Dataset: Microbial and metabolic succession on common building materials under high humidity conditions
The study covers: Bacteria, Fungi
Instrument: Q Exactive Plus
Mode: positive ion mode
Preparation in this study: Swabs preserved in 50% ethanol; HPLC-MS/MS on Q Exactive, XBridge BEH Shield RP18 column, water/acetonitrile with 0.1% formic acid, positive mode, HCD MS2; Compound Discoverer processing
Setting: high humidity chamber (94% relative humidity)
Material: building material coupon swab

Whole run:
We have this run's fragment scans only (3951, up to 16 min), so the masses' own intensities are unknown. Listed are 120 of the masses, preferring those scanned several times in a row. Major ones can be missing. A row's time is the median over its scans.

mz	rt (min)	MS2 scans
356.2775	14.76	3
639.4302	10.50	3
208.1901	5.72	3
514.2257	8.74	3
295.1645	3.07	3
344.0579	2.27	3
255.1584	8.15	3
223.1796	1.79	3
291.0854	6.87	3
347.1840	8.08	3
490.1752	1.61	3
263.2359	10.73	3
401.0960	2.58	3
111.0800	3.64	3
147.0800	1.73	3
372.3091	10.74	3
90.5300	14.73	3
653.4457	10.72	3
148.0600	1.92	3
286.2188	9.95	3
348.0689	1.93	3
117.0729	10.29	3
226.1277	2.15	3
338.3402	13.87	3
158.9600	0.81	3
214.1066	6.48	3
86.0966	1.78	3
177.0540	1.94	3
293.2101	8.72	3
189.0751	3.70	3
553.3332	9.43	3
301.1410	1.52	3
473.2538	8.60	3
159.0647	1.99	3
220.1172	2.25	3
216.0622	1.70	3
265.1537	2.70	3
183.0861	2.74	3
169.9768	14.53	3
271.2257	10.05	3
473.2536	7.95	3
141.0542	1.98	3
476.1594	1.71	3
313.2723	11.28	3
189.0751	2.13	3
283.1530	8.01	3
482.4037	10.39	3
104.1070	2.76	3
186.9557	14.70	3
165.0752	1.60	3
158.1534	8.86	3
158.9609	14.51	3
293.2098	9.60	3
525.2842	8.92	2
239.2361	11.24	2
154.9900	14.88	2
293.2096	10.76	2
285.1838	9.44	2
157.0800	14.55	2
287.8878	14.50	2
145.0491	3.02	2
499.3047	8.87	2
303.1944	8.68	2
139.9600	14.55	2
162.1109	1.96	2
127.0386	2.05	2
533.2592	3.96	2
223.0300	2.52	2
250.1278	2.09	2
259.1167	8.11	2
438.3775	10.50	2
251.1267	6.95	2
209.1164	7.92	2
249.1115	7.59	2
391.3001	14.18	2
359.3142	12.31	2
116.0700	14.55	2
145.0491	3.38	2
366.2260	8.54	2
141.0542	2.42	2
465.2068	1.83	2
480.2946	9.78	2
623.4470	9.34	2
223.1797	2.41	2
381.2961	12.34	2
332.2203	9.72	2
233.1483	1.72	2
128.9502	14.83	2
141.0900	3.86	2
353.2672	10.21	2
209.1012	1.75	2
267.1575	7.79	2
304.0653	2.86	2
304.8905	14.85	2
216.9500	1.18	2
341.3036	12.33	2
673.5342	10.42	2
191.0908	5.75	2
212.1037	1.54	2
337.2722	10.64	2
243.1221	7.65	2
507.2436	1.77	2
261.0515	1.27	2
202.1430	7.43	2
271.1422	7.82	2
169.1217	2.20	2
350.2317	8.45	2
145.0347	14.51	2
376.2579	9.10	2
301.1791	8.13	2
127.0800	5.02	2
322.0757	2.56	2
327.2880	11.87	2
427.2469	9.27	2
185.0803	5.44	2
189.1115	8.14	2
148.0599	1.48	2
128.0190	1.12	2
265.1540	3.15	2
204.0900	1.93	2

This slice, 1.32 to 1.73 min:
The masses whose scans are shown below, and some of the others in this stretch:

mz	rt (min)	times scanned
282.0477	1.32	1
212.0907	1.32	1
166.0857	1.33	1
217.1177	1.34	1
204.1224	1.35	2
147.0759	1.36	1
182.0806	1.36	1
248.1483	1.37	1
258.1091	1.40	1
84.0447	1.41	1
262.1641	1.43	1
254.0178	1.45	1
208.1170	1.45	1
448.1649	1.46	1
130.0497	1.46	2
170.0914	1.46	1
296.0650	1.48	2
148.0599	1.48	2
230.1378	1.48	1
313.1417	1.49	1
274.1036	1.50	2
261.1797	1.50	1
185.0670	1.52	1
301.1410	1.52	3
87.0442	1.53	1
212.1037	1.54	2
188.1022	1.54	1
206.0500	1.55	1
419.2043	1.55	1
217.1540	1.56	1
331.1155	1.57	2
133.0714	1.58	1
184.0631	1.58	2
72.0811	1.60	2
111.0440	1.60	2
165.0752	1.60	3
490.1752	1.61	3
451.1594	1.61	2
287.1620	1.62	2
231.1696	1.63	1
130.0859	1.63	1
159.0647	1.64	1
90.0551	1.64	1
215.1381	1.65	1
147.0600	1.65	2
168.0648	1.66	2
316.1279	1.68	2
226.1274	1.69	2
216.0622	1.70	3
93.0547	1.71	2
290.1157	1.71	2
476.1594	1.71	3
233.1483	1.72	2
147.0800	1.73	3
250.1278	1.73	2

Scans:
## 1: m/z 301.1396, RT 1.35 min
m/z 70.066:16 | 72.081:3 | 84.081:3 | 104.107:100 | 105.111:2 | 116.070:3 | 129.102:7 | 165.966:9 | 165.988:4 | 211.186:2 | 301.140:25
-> Low-mass fragments fit 129.102 C6H13N2O+, 104.107 C5H14NO+, 70.066 C4H8N+. Possible markers: 104.107 (choline), 70.066 (proline immonium). Candidate ion formulas, none certain: C14H17N6O2+, score 0.23; C13H21N2O6+, score 0.08.

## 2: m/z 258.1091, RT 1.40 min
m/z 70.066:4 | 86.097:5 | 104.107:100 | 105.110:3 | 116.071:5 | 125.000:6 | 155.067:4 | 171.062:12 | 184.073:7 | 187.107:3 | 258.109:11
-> Putatively Glycero-3-phosphocholine (C8H20NO6P, [M+H]+): C[N+](C)(C)CCOP(=O)([O-])OCC(O)CO

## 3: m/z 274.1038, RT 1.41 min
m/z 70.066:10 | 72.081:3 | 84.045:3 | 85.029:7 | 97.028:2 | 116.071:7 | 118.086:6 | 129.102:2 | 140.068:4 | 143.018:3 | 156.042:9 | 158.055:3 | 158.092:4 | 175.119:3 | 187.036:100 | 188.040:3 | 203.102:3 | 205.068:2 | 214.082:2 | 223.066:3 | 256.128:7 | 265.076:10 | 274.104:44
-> Tentative composition C13H17NNaO4+. A better scan would help confirm this.
Structure candidates for C13H17NO4 [M+Na]+, most likely first: 12% 2-hydroxy-3-methoxy-5-(morpholin-4-ylmethyl)benzaldehyde, COc1cc(CN2CCOCC2)cc(C=O)c1O | 88% none of these

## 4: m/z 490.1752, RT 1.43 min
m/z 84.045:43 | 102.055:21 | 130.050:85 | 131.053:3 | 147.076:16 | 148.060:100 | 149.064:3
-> Likely magnesium adduct ion: MgC17H30N4O11+.

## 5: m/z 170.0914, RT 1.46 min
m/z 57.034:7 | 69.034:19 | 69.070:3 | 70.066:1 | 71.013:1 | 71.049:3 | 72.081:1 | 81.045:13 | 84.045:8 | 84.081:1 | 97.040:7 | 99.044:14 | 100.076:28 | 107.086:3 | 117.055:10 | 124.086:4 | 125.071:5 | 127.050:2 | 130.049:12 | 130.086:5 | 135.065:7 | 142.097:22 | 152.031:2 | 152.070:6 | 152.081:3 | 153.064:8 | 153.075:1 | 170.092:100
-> Fragment formulas: 142.097 C6H12N3O+, 100.076 C5H10NO+, 69.034 C4H5O+. Ion C7H12N3O2+, likely [M+H]+ of C7H11N3O2; structure open.

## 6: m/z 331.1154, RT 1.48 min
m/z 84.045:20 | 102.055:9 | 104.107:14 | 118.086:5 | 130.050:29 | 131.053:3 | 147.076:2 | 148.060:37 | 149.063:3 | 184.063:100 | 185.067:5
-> Low-mass fragments fit 130.050 C5H8NO3+, 104.107 C5H14NO+, 102.055 C4H8NO2+, 84.045 C4H6NO+. Possible markers: 84.045 (glutamate or glutamine fragment).

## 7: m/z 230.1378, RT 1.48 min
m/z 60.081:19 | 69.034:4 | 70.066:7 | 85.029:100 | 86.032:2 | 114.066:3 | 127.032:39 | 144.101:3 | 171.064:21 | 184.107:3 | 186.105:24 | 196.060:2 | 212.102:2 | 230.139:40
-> Lipid: CAR 4:1 (C11H19NO4, [M+H]+).

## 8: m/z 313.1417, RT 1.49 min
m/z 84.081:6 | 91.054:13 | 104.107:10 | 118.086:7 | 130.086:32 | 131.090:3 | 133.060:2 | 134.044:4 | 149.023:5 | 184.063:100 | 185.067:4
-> Tentative composition C19H21O4+. A better scan would help confirm this. Much of the strong signal is not assigned to this ion.

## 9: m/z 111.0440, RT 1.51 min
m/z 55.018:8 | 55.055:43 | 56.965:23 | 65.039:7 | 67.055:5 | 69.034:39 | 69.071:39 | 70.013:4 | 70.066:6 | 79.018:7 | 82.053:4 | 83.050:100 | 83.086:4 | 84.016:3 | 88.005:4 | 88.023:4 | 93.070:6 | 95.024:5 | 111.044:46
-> Neutral losses: CO to 83.050, C2H2O to 69.034. Assigned ions: 83.050 C5H7O+, 79.018 C5H3O+, 69.034 C4H5O+, 65.039 C5H5+, 55.055 C4H7+, 55.018 C3H3O+. Ion C6H7O2+, likely [M+H]+ of C6H6O2; structure open.

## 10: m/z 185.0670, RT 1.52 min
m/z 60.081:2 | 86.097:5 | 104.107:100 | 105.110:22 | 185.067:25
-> Likely choline sulfate, C[N+](C)(C)CCOS(=O)(=O)[O-] (C5H13NO4S, [M+H]+). What was isolated is the M+1 isotope of that ion.

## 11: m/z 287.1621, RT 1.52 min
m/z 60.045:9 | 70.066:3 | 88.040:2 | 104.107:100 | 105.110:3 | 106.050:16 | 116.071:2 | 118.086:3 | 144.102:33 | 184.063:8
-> Low-mass fragments fit 106.050 C3H8NO3+, 104.107 C5H14NO+. Possible markers: 104.107 (choline).

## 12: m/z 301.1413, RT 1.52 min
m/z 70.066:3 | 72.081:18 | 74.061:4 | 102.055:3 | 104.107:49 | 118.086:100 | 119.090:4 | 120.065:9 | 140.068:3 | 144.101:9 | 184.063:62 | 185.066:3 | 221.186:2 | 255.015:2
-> Tentative composition C16H22NaO4+. A better scan would help confirm this. Much of the strong signal is not assigned to this ion.

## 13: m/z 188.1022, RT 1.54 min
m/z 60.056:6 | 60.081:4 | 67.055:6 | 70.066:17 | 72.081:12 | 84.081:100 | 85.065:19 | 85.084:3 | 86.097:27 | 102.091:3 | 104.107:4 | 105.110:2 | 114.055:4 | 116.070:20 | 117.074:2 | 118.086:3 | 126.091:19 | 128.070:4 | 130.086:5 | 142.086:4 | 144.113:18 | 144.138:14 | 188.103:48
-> Assigned ions: 144.113 C6H14N3O+, 116.070 C5H10NO2+, 86.097 C5H12N+, 85.065 C5H9O+, 84.081 C5H10N+, 70.066 C4H8N+. Ion formula C7H14N3O3+; adduct and structure open.
Structure candidates for C7H13N3O3 [M+H]+, most likely first: 11% 5-guanidino-3-methyl-2-oxopentanoic acid, CC(CCNC(=N)N)C(=O)C(=O)O | 5% 6-(diaminomethylideneamino)-2-oxohexanoic acid, NC(N)=NCCCCC(=O)C(=O)O | 84% none of these

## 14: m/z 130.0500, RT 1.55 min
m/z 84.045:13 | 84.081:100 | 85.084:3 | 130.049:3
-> Neutral losses: CH2O2 to 84.045. Ion formula C5H8NO3+; adduct and structure open. Much of the strong signal is not assigned to this ion.

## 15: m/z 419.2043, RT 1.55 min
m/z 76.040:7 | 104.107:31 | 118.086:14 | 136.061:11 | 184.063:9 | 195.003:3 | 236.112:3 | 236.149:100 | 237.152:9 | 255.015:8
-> Low-mass fragments fit 136.061 C5H6N5+, 118.086 C5H12NO2+, 104.107 C5H14NO+, 76.040 C2H6NO2+. Possible markers: 104.107 (choline).

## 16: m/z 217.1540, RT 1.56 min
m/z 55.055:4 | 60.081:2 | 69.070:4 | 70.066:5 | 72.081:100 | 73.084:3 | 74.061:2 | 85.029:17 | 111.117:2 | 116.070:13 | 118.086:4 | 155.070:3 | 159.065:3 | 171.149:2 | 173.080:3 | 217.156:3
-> Assigned ions: 116.070 C5H10NO2+, 85.029 C4H5O2+, 72.081 C4H10N+. Ion C10H21N2O3+, likely [M+H]+ of C10H20N2O3; structure open. Class: Carboxylic acids and derivatives.
Structure candidates for C10H20N2O3 [M+H]+, most likely first: 21% Valylvaline, CC(C)C(N)C(=O)NC(C(=O)O)C(C)C | 3% 2-(2-aminopentanoylamino)-3-methylbutanoic acid, CCCC(N)C(=O)NC(C(=O)O)C(C)C | 76% none of these

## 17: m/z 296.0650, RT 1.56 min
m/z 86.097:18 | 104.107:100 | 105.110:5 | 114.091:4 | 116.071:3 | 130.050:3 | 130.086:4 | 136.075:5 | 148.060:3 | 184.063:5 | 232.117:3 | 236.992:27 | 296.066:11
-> Appears at about the same time as scan 2, and together they fit one molecule, C8H20NO6P, as [M+H]+ there and [M+K]+ here. Peaks explained: 236.992 C5H11KO6P+, 104.107 C5H14NO+. [M+K]+ of C8H20NO6P: Glycero-3-phosphocholine, C[N+](C)(C)CCOP(=O)([O-])OCC(O)CO.
Structure candidates for C8H20NO6P [M+K]+, most likely first: 94% Glycero-3-phosphocholine, C[N+](C)(C)CCOP(=O)([O-])OCC(O)CO | 6% none of these

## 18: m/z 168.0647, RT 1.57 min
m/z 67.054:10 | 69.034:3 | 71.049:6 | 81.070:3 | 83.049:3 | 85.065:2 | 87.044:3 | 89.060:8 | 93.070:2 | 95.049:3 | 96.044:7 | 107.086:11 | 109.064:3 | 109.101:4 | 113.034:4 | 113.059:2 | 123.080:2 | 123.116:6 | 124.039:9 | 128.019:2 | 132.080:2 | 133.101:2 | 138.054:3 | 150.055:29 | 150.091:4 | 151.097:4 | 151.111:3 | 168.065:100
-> Neutral losses: H2O to 150.055, CH2O to 138.054. Tentative composition C8H10NO3+.

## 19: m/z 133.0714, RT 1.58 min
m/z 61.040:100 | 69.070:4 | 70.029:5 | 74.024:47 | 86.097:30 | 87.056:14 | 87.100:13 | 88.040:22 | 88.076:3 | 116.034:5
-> Ion C3H9N4O2+, likely [M+H]+ of C3H8N4O2; structure open.
Structure candidates for C3H8N4O2 [M+H]+, most likely first: 17% methylenediurea, NC(=O)NCNC(N)=O | 6% N-methyl-N-[[methyl(nitroso)amino]methyl]nitrous amide, CN(CN(C)N=O)N=O | 77% none of these

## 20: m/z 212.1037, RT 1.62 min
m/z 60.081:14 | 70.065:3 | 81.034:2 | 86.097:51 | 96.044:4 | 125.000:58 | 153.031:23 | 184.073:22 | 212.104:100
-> Neutral losses: C2H4 to 184.073, C3H9N to 153.031. Assigned product ions: 184.073 C5H15NO4P+, 153.031 C4H10O4P+, 125.000 C2H6O4P+, 86.097 C5H12N+. Likely 2-[ethoxy(hydroxy)phosphoryl]oxyethyl-trimethylazanium, CCOP(=O)(O)OCC[N+](C)(C)C (C7H19NO4P, [M]+).
Structure candidates for C7H19NO4P [M]+, most likely first: 79% 2-[ethoxy(hydroxy)phosphoryl]oxyethyl-trimethylazanium, CCOP(=O)(O)OCC[N+](C)(C)C | 21% none of these

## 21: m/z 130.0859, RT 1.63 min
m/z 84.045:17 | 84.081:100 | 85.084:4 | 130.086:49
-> Neutral losses: CH2O2 to 84.081, C2H6O to 84.045. [M+H]+ of C6H11NO2; best candidate, uncertain: Pipecolic acid, O=C(O)C1CCCCN1.
Structure candidates for C6H11NO2 [M+H]+, most likely first: 70% Pipecolic acid, O=C(O)C1CCCCN1 | 30% none of these

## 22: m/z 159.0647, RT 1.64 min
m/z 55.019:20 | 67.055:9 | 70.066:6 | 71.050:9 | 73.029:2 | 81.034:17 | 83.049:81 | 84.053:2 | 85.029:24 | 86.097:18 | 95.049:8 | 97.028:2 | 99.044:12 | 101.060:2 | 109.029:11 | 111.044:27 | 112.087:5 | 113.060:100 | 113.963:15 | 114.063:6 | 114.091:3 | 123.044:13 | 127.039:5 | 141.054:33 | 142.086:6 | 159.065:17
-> Neutral losses: H2O to 141.054, 2 H2O to 123.044, CH2O2 to 113.060, C2H4O2 to 99.044. Low-mass fragments fit 141.054 C7H9O3+, 113.060 C6H9O2+, 111.044 C6H7O2+, 85.029 C4H5O2+, 83.049 C5H7O+.

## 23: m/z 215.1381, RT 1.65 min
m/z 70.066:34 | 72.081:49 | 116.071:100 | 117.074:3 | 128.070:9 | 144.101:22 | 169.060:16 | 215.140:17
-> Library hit: Valylproline; C10H18N2O3; [M+H]+; CC(C)C(N)C(=O)N1CCCC1C(=O)O.

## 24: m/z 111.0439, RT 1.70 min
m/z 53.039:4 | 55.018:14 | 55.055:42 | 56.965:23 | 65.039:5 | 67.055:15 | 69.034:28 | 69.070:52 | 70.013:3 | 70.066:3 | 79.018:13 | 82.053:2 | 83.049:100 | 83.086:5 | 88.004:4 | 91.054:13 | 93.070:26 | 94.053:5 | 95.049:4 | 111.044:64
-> Ion formula C6H7O2+; adduct and structure open. May be an in-source fragment.

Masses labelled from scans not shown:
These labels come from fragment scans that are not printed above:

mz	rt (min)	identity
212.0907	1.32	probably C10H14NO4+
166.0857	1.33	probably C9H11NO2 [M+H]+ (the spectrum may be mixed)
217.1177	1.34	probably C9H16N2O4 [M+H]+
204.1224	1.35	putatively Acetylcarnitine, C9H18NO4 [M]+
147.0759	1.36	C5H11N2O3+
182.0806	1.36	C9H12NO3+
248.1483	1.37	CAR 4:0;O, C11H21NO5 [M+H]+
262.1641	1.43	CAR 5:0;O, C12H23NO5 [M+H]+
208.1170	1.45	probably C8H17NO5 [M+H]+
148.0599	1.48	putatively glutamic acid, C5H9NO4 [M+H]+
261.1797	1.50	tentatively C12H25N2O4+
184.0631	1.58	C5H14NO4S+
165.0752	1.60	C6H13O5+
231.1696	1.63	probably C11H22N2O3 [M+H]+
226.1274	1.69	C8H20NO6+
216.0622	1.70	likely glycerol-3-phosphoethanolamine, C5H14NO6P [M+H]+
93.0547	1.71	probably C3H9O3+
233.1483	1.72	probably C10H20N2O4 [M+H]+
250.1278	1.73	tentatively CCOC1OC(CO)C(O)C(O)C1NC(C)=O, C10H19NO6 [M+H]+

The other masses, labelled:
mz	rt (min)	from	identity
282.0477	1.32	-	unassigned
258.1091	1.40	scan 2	putatively Glycero-3-phosphocholine, C8H20NO6P [M+H]+
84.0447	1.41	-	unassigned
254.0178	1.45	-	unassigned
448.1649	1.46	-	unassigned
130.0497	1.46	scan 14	probably C5H8NO3+ (the spectrum may be mixed)
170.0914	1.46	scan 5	probably C7H11N3O2 [M+H]+
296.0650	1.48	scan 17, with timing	probably [M+K]+ of the molecule that gives 258.1091 (putatively Glycero-3-phosphocholine)
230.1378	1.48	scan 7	CAR 4:1, C11H19NO4 [M+H]+
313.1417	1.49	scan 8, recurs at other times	tentatively C19H21O4+ (the spectrum may be mixed) (perhaps background, or a peak's tail)
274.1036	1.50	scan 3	tentatively C13H17NNaO4+
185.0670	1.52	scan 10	perhaps an isotope peak of C5H14NO4S+
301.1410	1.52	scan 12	tentatively C16H22NaO4+ (the spectrum may be mixed)
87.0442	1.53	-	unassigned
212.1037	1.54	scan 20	likely 2-[ethoxy(hydroxy)phosphoryl]oxyethyl-trimethylazanium, C7H19NO4P [M]+
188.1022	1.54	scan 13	C7H14N3O3+
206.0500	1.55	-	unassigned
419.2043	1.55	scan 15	unassigned
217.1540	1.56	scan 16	probably C10H20N2O3 [M+H]+
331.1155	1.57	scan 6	unassigned
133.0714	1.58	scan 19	probably C3H8N4O2 [M+H]+
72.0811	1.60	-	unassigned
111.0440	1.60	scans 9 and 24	probably C6H6O2 [M+H]+
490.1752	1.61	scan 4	probably a magnesium adduct ion
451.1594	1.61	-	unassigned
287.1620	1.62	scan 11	unassigned
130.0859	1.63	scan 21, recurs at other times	tentatively Pipecolic acid, C6H11NO2 [M+H]+ (perhaps background, or a peak's tail)
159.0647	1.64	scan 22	unassigned
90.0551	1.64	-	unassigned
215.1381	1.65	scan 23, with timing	putatively Valylproline, C10H18N2O3 [M+H]+, though it may just be [M+H-H2O]+ of the molecule that gives 233.1483 (C10H20N2O4)
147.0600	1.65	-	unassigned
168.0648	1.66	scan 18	tentatively C8H10NO3+
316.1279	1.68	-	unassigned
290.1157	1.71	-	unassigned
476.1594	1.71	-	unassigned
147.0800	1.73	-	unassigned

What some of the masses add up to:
- At 1.40 min, 2 masses probably come from one molecule, putatively Glycero-3-phosphocholine (C8H20NO6P): 258.1091 [M+H]+ and 296.0650 [M+K]+.